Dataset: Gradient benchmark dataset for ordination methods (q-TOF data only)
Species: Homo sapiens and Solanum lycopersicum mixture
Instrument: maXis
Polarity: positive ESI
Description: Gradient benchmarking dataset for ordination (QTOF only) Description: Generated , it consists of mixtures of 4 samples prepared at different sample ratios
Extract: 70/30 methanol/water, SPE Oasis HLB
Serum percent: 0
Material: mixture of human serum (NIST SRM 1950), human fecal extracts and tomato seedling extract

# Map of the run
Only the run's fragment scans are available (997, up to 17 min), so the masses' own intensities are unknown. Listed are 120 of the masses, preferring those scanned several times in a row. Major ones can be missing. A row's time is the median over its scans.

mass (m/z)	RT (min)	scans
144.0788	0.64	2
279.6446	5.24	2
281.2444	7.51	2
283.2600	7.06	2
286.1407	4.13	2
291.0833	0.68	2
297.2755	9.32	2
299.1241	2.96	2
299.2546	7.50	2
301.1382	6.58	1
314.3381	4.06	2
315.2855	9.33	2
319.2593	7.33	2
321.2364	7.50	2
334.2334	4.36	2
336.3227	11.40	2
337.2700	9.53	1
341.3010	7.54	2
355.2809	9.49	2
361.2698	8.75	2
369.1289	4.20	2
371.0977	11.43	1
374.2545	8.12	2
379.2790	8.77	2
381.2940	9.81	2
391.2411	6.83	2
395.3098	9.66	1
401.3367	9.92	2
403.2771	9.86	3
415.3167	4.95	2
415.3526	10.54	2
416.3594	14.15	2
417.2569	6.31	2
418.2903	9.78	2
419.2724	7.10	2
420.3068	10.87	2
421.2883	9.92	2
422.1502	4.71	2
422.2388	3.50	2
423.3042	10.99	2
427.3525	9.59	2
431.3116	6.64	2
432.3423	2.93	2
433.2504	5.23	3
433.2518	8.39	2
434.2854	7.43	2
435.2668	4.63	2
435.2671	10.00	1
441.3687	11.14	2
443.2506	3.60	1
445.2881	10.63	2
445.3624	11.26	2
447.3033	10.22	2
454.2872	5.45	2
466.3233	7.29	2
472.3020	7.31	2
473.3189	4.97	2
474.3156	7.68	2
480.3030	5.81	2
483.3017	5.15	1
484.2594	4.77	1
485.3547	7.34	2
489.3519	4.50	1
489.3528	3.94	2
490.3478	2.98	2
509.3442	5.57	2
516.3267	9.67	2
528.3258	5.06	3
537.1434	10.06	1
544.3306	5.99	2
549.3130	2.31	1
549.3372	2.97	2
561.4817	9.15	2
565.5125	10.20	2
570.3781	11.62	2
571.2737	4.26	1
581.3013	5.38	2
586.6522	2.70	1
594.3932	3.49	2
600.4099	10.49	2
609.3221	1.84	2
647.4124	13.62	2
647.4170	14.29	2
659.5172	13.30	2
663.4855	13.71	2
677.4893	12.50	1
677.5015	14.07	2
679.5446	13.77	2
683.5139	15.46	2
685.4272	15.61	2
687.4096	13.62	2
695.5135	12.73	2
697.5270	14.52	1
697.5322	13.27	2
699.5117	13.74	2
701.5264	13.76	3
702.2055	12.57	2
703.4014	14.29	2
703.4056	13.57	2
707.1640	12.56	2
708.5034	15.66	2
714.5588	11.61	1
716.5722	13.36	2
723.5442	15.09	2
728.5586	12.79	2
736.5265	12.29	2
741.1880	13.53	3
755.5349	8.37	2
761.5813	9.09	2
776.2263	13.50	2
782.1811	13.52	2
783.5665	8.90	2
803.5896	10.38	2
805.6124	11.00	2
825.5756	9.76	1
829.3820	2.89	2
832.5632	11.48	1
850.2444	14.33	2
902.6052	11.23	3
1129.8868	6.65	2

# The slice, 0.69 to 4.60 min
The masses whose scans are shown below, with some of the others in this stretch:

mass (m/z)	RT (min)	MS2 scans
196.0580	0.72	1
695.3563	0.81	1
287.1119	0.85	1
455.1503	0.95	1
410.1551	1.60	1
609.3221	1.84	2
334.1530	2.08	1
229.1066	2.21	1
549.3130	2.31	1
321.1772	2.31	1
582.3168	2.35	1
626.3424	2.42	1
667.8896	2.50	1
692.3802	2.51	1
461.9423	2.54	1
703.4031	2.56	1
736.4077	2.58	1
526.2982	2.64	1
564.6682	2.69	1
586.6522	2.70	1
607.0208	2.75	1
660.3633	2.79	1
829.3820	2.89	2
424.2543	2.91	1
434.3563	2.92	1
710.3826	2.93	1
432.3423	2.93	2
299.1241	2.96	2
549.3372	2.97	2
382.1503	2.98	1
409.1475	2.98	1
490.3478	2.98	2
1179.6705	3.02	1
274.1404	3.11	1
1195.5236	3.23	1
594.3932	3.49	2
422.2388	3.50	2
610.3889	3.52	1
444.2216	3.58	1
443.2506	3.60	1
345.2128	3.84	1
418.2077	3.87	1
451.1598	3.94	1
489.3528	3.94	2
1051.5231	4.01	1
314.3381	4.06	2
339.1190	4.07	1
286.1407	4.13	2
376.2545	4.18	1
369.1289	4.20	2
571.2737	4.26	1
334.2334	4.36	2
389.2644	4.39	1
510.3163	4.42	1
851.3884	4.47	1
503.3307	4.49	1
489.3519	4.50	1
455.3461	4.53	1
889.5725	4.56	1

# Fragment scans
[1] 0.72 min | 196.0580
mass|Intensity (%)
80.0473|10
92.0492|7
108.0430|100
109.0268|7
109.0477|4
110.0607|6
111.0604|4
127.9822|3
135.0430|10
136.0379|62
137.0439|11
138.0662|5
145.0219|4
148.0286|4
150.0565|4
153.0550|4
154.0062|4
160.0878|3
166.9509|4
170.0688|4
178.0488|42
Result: Best structure, with high confidence: N-Acetyl Mesalazine, CC(=O)Nc1ccc(O)c(C(=O)O)c1 (C9H9NO4, [M+H]+).
Possible structures for C9H9NO4 [M+H]+ (probability):
  96% N-Acetyl Mesalazine, CC(=O)Nc1ccc(O)c(C(=O)O)c1
  4% none of these
Assigned peaks:
  92.0492 C6H6N+ (C3H4O4 lost)
  108.0430 C6H6NO+ (C3H4O3 lost)
  109.0268 C6H5O2+ (C3H5NO2 lost)
  110.0607 C6H8NO+ (C3H2O3 lost)
  135.0430 C8H7O2+ (CH3NO2 lost)
  136.0379 C7H6NO2+ (C2H4O2 lost)
  150.0565 C8H8NO2+ (CH2O2 lost)
  178.0488 C9H8NO3+ (H2O lost)

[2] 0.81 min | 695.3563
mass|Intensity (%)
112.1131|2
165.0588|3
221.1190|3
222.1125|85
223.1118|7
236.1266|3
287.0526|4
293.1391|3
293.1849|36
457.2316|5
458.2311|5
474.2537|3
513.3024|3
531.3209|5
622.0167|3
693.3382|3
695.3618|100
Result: Ion C37H51N4O9+, likely [M+H]+ of C37H50N4O9; structure open.
Possible structures for C37H50N4O9 [M+H]+ (probability):
  18% O=C(CCc1ccc(O)c(O)c1)NCCCNCCCCN(CCCNC(=O)CCc1ccc(O)c(O)c1)C(=O)CCc1ccc(O)c(O)c1 (in silico)
  15% NCCCN(CCCCN(CCCNC(=O)CCc1ccc(O)c(O)c1)C(=O)CCc1ccc(O)c(O)c1)C(=O)CCc1ccc(O)c(O)c1
  7% NCCCNCCCCNCCC(C(=O)CCc1ccc(O)c(O)c1)N(C(=O)CCc1ccc(O)c(O)c1)C(=O)CCc1ccc(O)c(O)c1
  60% none of these
Assigned peaks:
  222.1125 C12H16NO3+
  223.1118 C16H15O+
  695.3618 C37H51N4O9+ precursor

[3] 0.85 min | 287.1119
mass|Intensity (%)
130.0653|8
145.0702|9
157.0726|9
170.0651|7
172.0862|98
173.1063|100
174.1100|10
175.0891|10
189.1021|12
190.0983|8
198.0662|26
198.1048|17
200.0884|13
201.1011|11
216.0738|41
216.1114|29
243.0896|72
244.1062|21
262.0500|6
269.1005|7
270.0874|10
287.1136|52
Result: Ion C14H15N4O3+, likely [M+H]+ of C14H14N4O3; structure open.
Possible structures for C14H14N4O3 [M+H]+ (probability):
  56% 10-(2-hydroxyethyl)-7,8-dimethylbenzo[g]pteridine-2,4-dione, Cc1cc2nc3c(=O)[nH]c(=O)nc-3n(CCO)c2cc1C
  44% none of these
Assigned peaks:
  130.0653 C9H8N+ (C5H7N3O3 lost)
  145.0702 C4H9N4O2+ (C10H6O lost)
  157.0726 C5H9N4O2+ (C9H6O lost)
  172.0862 C10H10N3+ (C4H5NO3 lost)
  173.1063 C11H13N2+ (C3H2N2O3 lost)
  189.1021 C11H13N2O+ (C3H2N2O2 lost)
  190.0983 C10H12N3O+ (C4H3NO2 lost)
  198.0662 C11H8N3O+ (C3H7NO2 lost)
  198.1048 C12H12N3+ (C2H3NO3 lost)
  201.1011 C12H13N2O+ (C2H2N2O2 lost)
  216.1114 C12H14N3O+ (C2HNO2 lost)
  243.0896 C12H11N4O2+ (C2H4O lost)
  244.1062 C13H14N3O2+ (HNCO lost)
  269.1005 C14H13N4O2+ (H2O lost)
  270.0874 C14H12N3O3+ (NH3 lost)
  287.1136 C14H15N4O3+ precursor

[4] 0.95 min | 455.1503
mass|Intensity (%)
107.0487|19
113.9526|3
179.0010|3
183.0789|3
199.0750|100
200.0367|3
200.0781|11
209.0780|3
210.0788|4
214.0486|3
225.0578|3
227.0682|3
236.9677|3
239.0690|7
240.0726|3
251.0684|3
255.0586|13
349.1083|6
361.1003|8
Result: Ion C28H23O6+, likely [M+H]+ of C28H22O6; structure open.
Assigned peaks:
  107.0487 C7H7O+
  199.0750 C13H11O2+
  239.0690 C15H11O3+
  349.1083 C21H17O5+ (C7H6O lost)

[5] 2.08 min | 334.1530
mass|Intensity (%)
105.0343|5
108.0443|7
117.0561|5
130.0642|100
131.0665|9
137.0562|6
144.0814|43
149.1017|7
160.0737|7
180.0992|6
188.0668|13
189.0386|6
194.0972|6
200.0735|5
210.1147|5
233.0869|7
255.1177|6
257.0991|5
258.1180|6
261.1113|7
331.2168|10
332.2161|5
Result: Ion formula probably C20H20N3O2+.
Assigned peaks:
  105.0343 C7H5O+
  108.0443 C6H6NO+
  130.0642 C9H8N+
  144.0814 C10H10N+ (C10H10N2O2 lost)
  160.0737 C10H10NO+ (C10H10N2O lost)
  194.0972 C14H12N+ (C6H8N2O2 lost)

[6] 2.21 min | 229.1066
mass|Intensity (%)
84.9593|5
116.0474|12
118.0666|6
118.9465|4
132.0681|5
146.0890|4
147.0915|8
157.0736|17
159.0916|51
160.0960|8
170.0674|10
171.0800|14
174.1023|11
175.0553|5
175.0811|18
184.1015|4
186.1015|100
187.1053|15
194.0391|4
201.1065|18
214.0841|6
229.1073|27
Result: Ion C12H13N4O+, likely [M+H]+ of C12H12N4O; structure open.
Assigned peaks:
  118.0666 C8H8N+ (C4H5N3O lost)
  147.0915 C9H11N2+ (C3H2N2O lost)
  159.0916 C10H11N2+ (C2H2N2O lost)
  174.1023 C10H12N3+ (C2HNO lost)
  186.1015 C11H12N3+ (HNCO lost)
  229.1073 C12H13N4O+ precursor

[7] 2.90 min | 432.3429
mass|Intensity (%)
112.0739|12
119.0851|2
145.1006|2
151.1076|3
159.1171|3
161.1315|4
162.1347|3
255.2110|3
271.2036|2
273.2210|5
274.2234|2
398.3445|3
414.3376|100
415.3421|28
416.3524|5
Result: Tentatively CC1CNC2C(C)C3C(CC4C5CCC6CC(O)CCC6(C)C5CCC43C)OC2(O)C1 or a related isomer (C27H45NO3, [M+H]+).
Possible structures for C27H45NO3 [M+H]+ (probability):
  18% CC1CNC2C(C)C3C(CC4C5CCC6CC(O)CCC6(C)C5CCC43C)OC2(O)C1
  6% CC1CNC2(CC1O)OC1CC3C4CCC5CC(O)CCC5(C)C4CCC3(C)C1C2C
  3% Peimine, CC1CCC2N(C1)CC1C3CC4C(CC(O)C5CC(O)CCC54C)C3CCC1C2(C)O
  73% none of these
Assigned peaks:
  112.0739 C6H10NO+
  273.2210 C19H29O+ (C8H17NO2 lost)
  414.3376 C27H44NO2+ (H2O lost)

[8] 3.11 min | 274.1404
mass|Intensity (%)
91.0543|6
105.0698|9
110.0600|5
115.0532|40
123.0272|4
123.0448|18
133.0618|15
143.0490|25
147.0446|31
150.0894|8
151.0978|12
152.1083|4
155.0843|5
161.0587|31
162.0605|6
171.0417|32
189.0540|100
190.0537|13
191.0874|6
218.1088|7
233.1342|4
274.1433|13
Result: Ion formula probably C16H20NO3+.
Assigned peaks:
  91.0543 C7H7+ (C9H13NO3 lost)
  105.0698 C8H9+ (C8H11NO3 lost)
  110.0600 C6H8NO+ (C10H12O2 lost)
  115.0532 C9H7+ (C7H13NO3 lost)
  123.0448 C7H7O2+ (C9H13NO lost)
  143.0490 C10H7O+ (C6H13NO2 lost)
  147.0446 C9H7O2+ (C7H13NO lost)
  150.0894 C9H12NO+ (C7H8O2 lost)
  155.0843 C12H11+ (C4H9NO3 lost)
  161.0587 C10H9O2+ (C6H11NO lost)
  189.0540 C11H9O3+ (C5H11N lost)
  191.0874 C15H11+
  274.1433 C16H20NO3+ precursor

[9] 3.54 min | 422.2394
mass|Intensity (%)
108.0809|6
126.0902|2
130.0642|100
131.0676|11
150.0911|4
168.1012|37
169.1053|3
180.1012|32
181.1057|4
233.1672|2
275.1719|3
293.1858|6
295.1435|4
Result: Ion C25H32N3O3+, likely [M+H]+ of C25H31N3O3; structure open.
Assigned peaks:
  108.0809 C7H10N+
  130.0642 C9H8N+
  150.0911 C9H12NO+
  168.1012 C9H14NO2+
  180.1012 C10H14NO2+
  293.1858 C16H25N2O3+ (C9H7N lost)

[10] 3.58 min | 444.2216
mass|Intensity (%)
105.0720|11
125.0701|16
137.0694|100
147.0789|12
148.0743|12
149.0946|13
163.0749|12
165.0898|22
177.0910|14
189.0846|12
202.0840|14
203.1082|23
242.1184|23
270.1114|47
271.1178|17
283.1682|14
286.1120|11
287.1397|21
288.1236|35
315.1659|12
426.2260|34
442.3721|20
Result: Comes out with scan 9, and together they fit one molecule, C25H31N3O3, as [M+H]+ there and [M+Na]+ here. The ion is then C25H31N3NaO3+.
Assigned peaks:
  163.0749 C10H11O2+
  177.0910 C11H13O2+
  203.1082 C13H15O2+
  242.1184 C15H16NO2+
  315.1659 C16H24N2NaO3+ (C9H7N lost)

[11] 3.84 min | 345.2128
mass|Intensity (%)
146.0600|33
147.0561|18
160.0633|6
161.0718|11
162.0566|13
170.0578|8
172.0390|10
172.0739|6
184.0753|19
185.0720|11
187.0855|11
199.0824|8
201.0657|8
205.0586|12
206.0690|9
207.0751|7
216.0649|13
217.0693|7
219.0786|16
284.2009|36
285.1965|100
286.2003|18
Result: Ion C20H29N2O3+, likely [M+H]+ of C20H28N2O3; structure open.
Assigned peaks:
  146.0600 C9H8NO+ (C11H21NO2 lost)
  147.0561 C8H7N2O+ (C12H22O2 lost)
  161.0718 C9H9N2O+ (C11H20O2 lost)
  162.0566 C9H8NO2+ (C11H21NO lost)
  172.0390 C10H6NO2+ (C10H23NO lost)
  172.0739 C11H10NO+ (C9H19NO2 lost)
  184.0753 C12H10NO+ (C8H19NO2 lost)
  185.0720 C11H9N2O+ (C9H20O2 lost)
  187.0855 C11H11N2O+ (C9H18O2 lost)
  201.0657 C11H9N2O2+ (C9H20O lost)
  205.0586 C10H9N2O3+ (C10H20 lost)
  207.0751 C10H11N2O3+ (C10H18 lost)
  216.0649 C12H10NO3+ (C8H19N lost)
  219.0786 C11H11N2O3+ (C9H18 lost)
  284.2009 C19H26NO+ (CH3NO2 lost)
  285.1965 C18H25N2O+ (C2H4O2 lost)

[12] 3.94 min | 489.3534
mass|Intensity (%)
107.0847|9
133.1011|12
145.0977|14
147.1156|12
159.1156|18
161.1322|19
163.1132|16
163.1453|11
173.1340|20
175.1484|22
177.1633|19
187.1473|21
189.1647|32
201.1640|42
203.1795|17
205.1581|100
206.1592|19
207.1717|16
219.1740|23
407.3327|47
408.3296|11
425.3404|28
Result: Likely euscaphic acid, CC1CCC2(C(=O)O)CCC3(C)C(=CCC4C5(C)CC(O)C(O)C(C)(C)C5CCC43C)C2C1(C)O or a close isomer (C30H48O5, [M+H]+). This scan alone may not settle the call.
Possible structures for C30H48O5 [M+H]+ (probability):
  45% euscaphic acid, CC1CCC2(C(=O)O)CCC3(C)C(=CCC4C5(C)CC(O)C(O)C(C)(C)C5CCC43C)C2C1(C)O
  6% arjunic acid, CC1(C)CCC2(C(=O)O)CCC3(C)C(=CCC4C5(C)CC(O)C(O)C(C)(C)C5CCC43C)C2C1O
  4% CC(C(=O)O)C1(O)CCC2C3=CCC4C5(C)CC(O)C(O)C(C)(C)C5CCC4(C)C3(C)CCC21C
  4% CC1(C)CCC2(C(=O)O)CCC3(C)C(=CCC4C5(C)CC(O)C(O)C(C)(C)C5CCC43C)C2(O)C1
  41% none of these
Assigned peaks:
  107.0847 C8H11+
  133.1011 C10H13+
  147.1156 C11H15+
  159.1156 C12H15+
  161.1322 C12H17+
  163.1132 C11H15O+
  173.1340 C13H17+
  175.1484 C13H19+
  177.1633 C13H21+
  187.1473 C14H19+
  189.1647 C14H21+
  201.1640 C15H21+
  203.1795 C15H23+
  205.1581 C14H21O+
  219.1740 C15H23O+
  407.3327 C29H43O+
  425.3404 C29H45O2+ (CH2O2 + H2O lost)

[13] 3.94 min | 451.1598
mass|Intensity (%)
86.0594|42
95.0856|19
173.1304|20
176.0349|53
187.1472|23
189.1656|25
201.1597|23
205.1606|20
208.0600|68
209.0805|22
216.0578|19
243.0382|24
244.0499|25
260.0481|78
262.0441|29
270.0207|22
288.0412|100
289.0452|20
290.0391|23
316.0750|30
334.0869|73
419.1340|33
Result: [M+H]+ of C22H27ClN2O6; best candidate, uncertain: N-acetylamlodipine, CCOC(=O)C1=C(COCCNC(C)=O)NC(C)=C(C(=O)OC)C1c1ccccc1Cl. This scan alone may not settle the call.
Possible structures for C22H27ClN2O6 [M+H]+ (probability):
  55% N-acetylamlodipine, CCOC(=O)C1=C(COCCNC(C)=O)NC(C)=C(C(=O)OC)C1c1ccccc1Cl
  45% none of these
Assigned peaks:
  86.0594 C4H8NO+
  95.0856 C7H11+
  176.0349 C9H6NO3+
  187.1472 C14H19+
  189.1656 C14H21+
  201.1597 C10H21N2O2+
  205.1606 C14H21O+
  208.0600 C10H10NO4+
  209.0805 C11H13O4+
  216.0578 C13H11ClN+
  260.0481 C14H11ClNO2+ (C8H17NO4 lost)
  288.0412 C15H11ClNO3+ (C7H17NO3 lost)
  290.0391 C11H13ClNO6+ (C11H15N lost)
  316.0750 C17H15ClNO3+ (C5H13NO3 lost)
  419.1340 C21H24ClN2O5+ (CH4O lost)

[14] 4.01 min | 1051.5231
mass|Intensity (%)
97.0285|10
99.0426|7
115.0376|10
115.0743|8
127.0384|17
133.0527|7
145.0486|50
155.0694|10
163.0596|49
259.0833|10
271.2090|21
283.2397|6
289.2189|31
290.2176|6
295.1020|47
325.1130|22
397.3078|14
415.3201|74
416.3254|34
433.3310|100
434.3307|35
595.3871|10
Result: Tentatively Gitonin, CC1CCC2(OC1)OC1CC3C4CCC5CC(OC6OC(CO)C(OC7OC(CO)C(O)C(OC8OCC(O)C(O)C8O)C7OC7OC(CO)C(O)C(O)C7O)C(O)C6O)C(O)CC5(C)C4CCC3(C)C1C2C or a related isomer (C50H82O23, [M+H]+).
Assigned peaks:
  97.0285 C5H5O2+
  99.0426 C5H7O2+
  115.0376 C5H7O3+
  115.0743 C6H11O2+
  127.0384 C6H7O3+
  145.0486 C6H9O4+
  155.0694 C8H11O3+
  163.0596 C6H11O5+
  259.0833 C11H15O7+
  283.2397 C21H31+
  289.2189 C19H29O2+
  295.1020 C11H19O9+
  325.1130 C12H21O10+
  397.3078 C27H41O2+
  415.3201 C27H43O3+
  433.3310 C27H45O4+
  595.3871 C33H55O9+

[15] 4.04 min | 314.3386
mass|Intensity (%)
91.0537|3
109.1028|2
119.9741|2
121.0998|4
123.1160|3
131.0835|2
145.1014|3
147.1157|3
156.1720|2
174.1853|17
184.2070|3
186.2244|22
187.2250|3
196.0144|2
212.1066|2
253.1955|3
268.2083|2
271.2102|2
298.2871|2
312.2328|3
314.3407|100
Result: Ion formula probably C20H44NO+.

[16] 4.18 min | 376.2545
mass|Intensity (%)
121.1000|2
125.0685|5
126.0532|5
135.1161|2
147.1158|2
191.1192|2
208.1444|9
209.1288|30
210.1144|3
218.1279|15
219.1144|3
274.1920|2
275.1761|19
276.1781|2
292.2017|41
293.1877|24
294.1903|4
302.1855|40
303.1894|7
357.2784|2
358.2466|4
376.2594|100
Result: Ion formula probably C21H34N3O3+.
Possible structures for C21H33N3O3 [M+H]+ (probability):
  43% CC(C)(C)C(=O)Nc1cc(NC(=O)C(C)(C)C)cc(NC(=O)C(C)(C)C)c1
  4% CC(C)CC(=O)Nc1cc(NC(=O)C(C)(C)C)cc(NC(=O)C(C)(C)C)c1
  53% none of these
Assigned peaks:
  121.1000 C9H13+
  126.0532 C6H8NO2+
  135.1161 C10H15+
  147.1158 C11H15+
  191.1192 C11H15N2O+ (C10H19NO2 lost)
  208.1444 C11H18N3O+ (C10H16O2 lost)
  209.1288 C11H17N2O2+ (C10H17NO lost)
  210.1144 C11H16NO3+ (C10H18N2 lost)
  218.1279 C12H16N3O+ (C9H18O2 lost)
  219.1144 C12H15N2O2+ (C9H19NO lost)
  274.1920 C16H24N3O+ (C5H10O2 lost)
  275.1761 C16H23N2O2+ (C5H11NO lost)
  292.2017 C16H26N3O2+ (C5H8O lost)
  302.1855 C17H24N3O2+ (C4H10O lost)
  358.2466 C21H32N3O2+ (H2O lost)
  376.2594 C21H34N3O3+ precursor

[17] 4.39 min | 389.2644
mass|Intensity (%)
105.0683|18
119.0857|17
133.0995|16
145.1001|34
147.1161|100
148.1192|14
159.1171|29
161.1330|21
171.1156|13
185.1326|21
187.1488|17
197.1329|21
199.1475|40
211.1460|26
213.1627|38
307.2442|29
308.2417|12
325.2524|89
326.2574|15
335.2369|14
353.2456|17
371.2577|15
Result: Tentatively 3,12-Diketocholanic acid, CC(CCC(=O)O)C1CCC2C3CCC4CC(=O)CCC4(C)C3CC(=O)C12C or a related isomer (C24H36O4, [M+H]+). Likely class: Steroids and steroid derivatives.
Possible structures for C24H36O4 [M+H]+ (probability):
  40% 3,12-Diketocholanic acid, CC(CCC(=O)O)C1CCC2C3CCC4CC(=O)CCC4(C)C3CC(=O)C12C
  3% 7,12-Dioxo-5beta-cholan-24-oic acid, CC(CCC(=O)O)C1CCC2C3C(=O)CC4CCCCC4(C)C3CC(=O)C12C
  57% none of these
Assigned peaks:
  105.0683 C8H9+
  119.0857 C9H11+
  133.0995 C10H13+
  145.1001 C11H13+
  147.1161 C11H15+
  159.1171 C12H15+
  161.1330 C12H17+
  171.1156 C13H15+
  185.1326 C14H17+
  187.1488 C14H19+
  197.1329 C15H17+ (C9H20O4 lost)
  199.1475 C15H19+ (C9H18O4 lost)
  211.1460 C16H19+ (C8H18O4 lost)
  213.1627 C16H21+ (C8H16O4 lost)
  307.2442 C23H31+
  325.2524 C23H33O+ (CH2O2 + H2O lost)
  335.2369 C24H31O+ (3 H2O lost)
  353.2456 C24H33O2+ (2 H2O lost)
  371.2577 C24H35O3+ (H2O lost)

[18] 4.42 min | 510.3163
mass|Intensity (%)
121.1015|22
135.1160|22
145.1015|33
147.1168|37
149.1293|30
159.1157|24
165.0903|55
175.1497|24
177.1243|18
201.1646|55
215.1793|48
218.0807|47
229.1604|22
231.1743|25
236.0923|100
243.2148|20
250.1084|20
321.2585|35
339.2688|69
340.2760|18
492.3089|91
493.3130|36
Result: Ion formula probably C31H44NO5+.
Possible structures for C31H45NO6 [M+H-H2O]+ (probability):
  20% CC(CCC(=O)Nc1ccc(O)c(C(=O)O)c1)C1CCC2C3CCC4CC(O)CCC4(C)C3CC(O)C12C (in silico)
  80% none of these
Assigned peaks:
  121.1015 C9H13+
  135.1160 C10H15+
  145.1015 C11H13+
  147.1168 C11H15+
  159.1157 C12H15+
  165.0903 C10H13O2+
  175.1497 C13H19+
  201.1646 C15H21+
  215.1793 C16H23+
  218.0807 C12H12NO3+
  229.1604 C16H21O+
  231.1743 C16H23O+
  236.0923 C12H14NO4+
  250.1084 C13H16NO4+
  321.2585 C24H33+ (C7H11NO5 lost)
  339.2688 C24H35O+ (C7H9NO4 lost)
  492.3089 C31H42NO4+ (H2O lost)

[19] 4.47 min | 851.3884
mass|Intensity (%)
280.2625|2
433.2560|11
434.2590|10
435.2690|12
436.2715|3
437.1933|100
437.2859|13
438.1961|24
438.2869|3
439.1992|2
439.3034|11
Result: Ion formula probably C48H60NaO12+.

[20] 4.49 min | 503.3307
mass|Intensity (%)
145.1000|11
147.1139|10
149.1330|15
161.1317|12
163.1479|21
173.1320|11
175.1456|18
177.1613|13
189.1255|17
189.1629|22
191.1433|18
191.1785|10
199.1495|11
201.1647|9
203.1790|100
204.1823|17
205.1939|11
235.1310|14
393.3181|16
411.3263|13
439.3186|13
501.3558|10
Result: Likely Medicagenic acid, CC1(C)CCC2(C(=O)O)CCC3(C)C(=CCC4C5(C)CC(O)C(O)C(C)(C(=O)O)C5CCC43C)C2C1 or a close isomer (C30H46O6, [M+H]+).
Possible structures for C30H46O6 [M+H]+ (probability):
  34% Medicagenic acid, CC1(C)CCC2(C(=O)O)CCC3(C)C(=CCC4C5(C)CC(O)C(O)C(C)(C(=O)O)C5CCC43C)C2C1
  66% none of these
Assigned peaks:
  145.1000 C11H13+
  149.1330 C11H17+
  161.1317 C12H17+
  163.1479 C12H19+
  173.1320 C13H17+
  189.1255 C13H17O+
  189.1629 C14H21+
  191.1433 C13H19O+
  191.1785 C14H23+
  199.1495 C15H19+
  201.1647 C15H21+
  203.1790 C15H23+
  205.1939 C15H25+
  235.1310 C14H19O3+
  411.3263 C28H43O2+ (C2H4O4 lost)
  439.3186 C29H43O3+ (CH2O2 + H2O lost)

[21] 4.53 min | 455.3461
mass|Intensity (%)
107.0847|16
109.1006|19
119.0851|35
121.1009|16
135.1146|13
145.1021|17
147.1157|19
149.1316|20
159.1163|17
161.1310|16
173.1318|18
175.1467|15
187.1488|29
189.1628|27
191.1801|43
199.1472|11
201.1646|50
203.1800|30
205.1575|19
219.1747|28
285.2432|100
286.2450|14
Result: Ion formula C30H47O3+; adduct and structure open.
Possible structures for C30H46O3 [M+H]+ (probability):
  11% Randialic acid B, CC1=C2C3=CCC4C5(C)CCC(O)C(C)(C)C5CCC4(C)C3(C)CCC2(C(=O)O)CCC1C
  89% none of these
Assigned peaks:
  107.0847 C8H11+
  109.1006 C8H13+
  119.0851 C9H11+
  121.1009 C9H13+
  145.1021 C11H13+
  147.1157 C11H15+
  149.1316 C11H17+
  159.1163 C12H15+
  161.1310 C12H17+
  173.1318 C13H17+
  175.1467 C13H19+
  187.1488 C14H19+
  189.1628 C14H21+
  191.1801 C14H23+
  199.1472 C15H19+
  201.1646 C15H21+
  203.1800 C15H23+
  205.1575 C14H21O+
  219.1747 C15H23O+
  285.2432 C17H33O3+ (C13H14 lost)

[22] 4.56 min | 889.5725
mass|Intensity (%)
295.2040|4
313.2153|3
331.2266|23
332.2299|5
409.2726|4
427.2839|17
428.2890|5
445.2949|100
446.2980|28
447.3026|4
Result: Ion formula probably C54H81O10+.
Assigned peaks:
  331.2266 C21H31O3+
  409.2726 C27H37O3+
  427.2839 C27H39O4+
  445.2949 C27H41O5+

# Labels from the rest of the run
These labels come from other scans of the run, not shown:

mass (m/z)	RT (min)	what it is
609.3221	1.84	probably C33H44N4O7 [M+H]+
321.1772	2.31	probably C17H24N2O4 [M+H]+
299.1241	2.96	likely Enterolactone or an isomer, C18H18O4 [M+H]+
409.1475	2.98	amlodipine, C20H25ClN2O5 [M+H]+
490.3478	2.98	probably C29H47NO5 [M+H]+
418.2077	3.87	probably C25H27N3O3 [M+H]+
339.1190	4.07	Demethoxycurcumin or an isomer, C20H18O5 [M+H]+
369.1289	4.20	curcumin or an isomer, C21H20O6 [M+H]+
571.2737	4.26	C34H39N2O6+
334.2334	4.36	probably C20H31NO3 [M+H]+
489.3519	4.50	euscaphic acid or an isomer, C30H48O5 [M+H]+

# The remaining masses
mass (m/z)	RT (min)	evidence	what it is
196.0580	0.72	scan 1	N-Acetyl Mesalazine, C9H9NO4 [M+H]+
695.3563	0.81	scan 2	probably C37H50N4O9 [M+H]+
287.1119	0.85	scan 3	probably C14H14N4O3 [M+H]+
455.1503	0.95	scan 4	probably C28H22O6 [M+H]+
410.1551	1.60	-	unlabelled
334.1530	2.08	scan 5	tentatively C20H20N3O2+
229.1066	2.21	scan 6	probably C12H12N4O [M+H]+
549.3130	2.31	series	likely a PEG-type polymer or detergent, one of a series 44.026 Da apart in neutral mass
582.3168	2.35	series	likely a PEG-type polymer or detergent, one of a series 44.026 Da apart in neutral mass
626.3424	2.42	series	likely a PEG-type polymer or detergent, one of a series 44.026 Da apart in neutral mass
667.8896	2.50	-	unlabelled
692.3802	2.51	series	likely a PEG-type polymer or detergent, one of a series 44.026 Da apart in neutral mass
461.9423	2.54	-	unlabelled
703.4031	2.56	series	likely a PEG-type polymer or detergent, one of a series 44.026 Da apart in neutral mass
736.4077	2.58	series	likely a PEG-type polymer or detergent, one of a series 44.026 Da apart in neutral mass
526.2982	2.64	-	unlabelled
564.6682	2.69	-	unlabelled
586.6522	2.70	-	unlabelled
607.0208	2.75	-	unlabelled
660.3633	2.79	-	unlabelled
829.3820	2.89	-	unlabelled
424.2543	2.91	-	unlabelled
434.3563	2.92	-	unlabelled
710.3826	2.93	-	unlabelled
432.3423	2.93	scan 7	tentatively CC1CNC2C(C)C3C(CC4C5CCC6CC(O)CCC6(C)C5CCC43C)OC2(O)C1 or an isomer, C27H45NO3 [M+H]+
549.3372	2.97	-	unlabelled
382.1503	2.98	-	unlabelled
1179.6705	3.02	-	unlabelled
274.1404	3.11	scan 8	tentatively C16H20NO3+
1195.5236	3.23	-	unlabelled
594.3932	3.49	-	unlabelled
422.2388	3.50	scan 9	probably C25H31N3O3 [M+H]+
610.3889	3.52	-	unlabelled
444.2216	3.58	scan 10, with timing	probably [M+Na]+ of the molecule that gives 422.2388 (C25H31N3O3)
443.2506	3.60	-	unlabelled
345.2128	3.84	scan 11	probably C20H28N2O3 [M+H]+
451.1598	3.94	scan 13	tentatively N-acetylamlodipine, C22H27ClN2O6 [M+H]+
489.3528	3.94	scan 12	likely euscaphic acid or an isomer, C30H48O5 [M+H]+
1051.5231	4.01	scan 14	tentatively Gitonin or an isomer, C50H82O23 [M+H]+
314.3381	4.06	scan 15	tentatively C20H44NO+
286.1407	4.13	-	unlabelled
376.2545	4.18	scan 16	tentatively C21H34N3O3+
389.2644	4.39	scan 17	tentatively 3,12-Diketocholanic acid or an isomer, C24H36O4 [M+H]+
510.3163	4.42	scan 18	tentatively C31H44NO5+
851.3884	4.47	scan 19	tentatively C48H60NaO12+
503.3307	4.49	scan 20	likely Medicagenic acid or an isomer, C30H46O6 [M+H]+
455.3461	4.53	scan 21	C30H47O3+
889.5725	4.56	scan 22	tentatively C54H81O10+

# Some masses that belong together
- At 3.50 min, 2 masses probably come from one molecule, C25H31N3O3: 422.2388 [M+H]+ and 444.2216 [M+Na]+.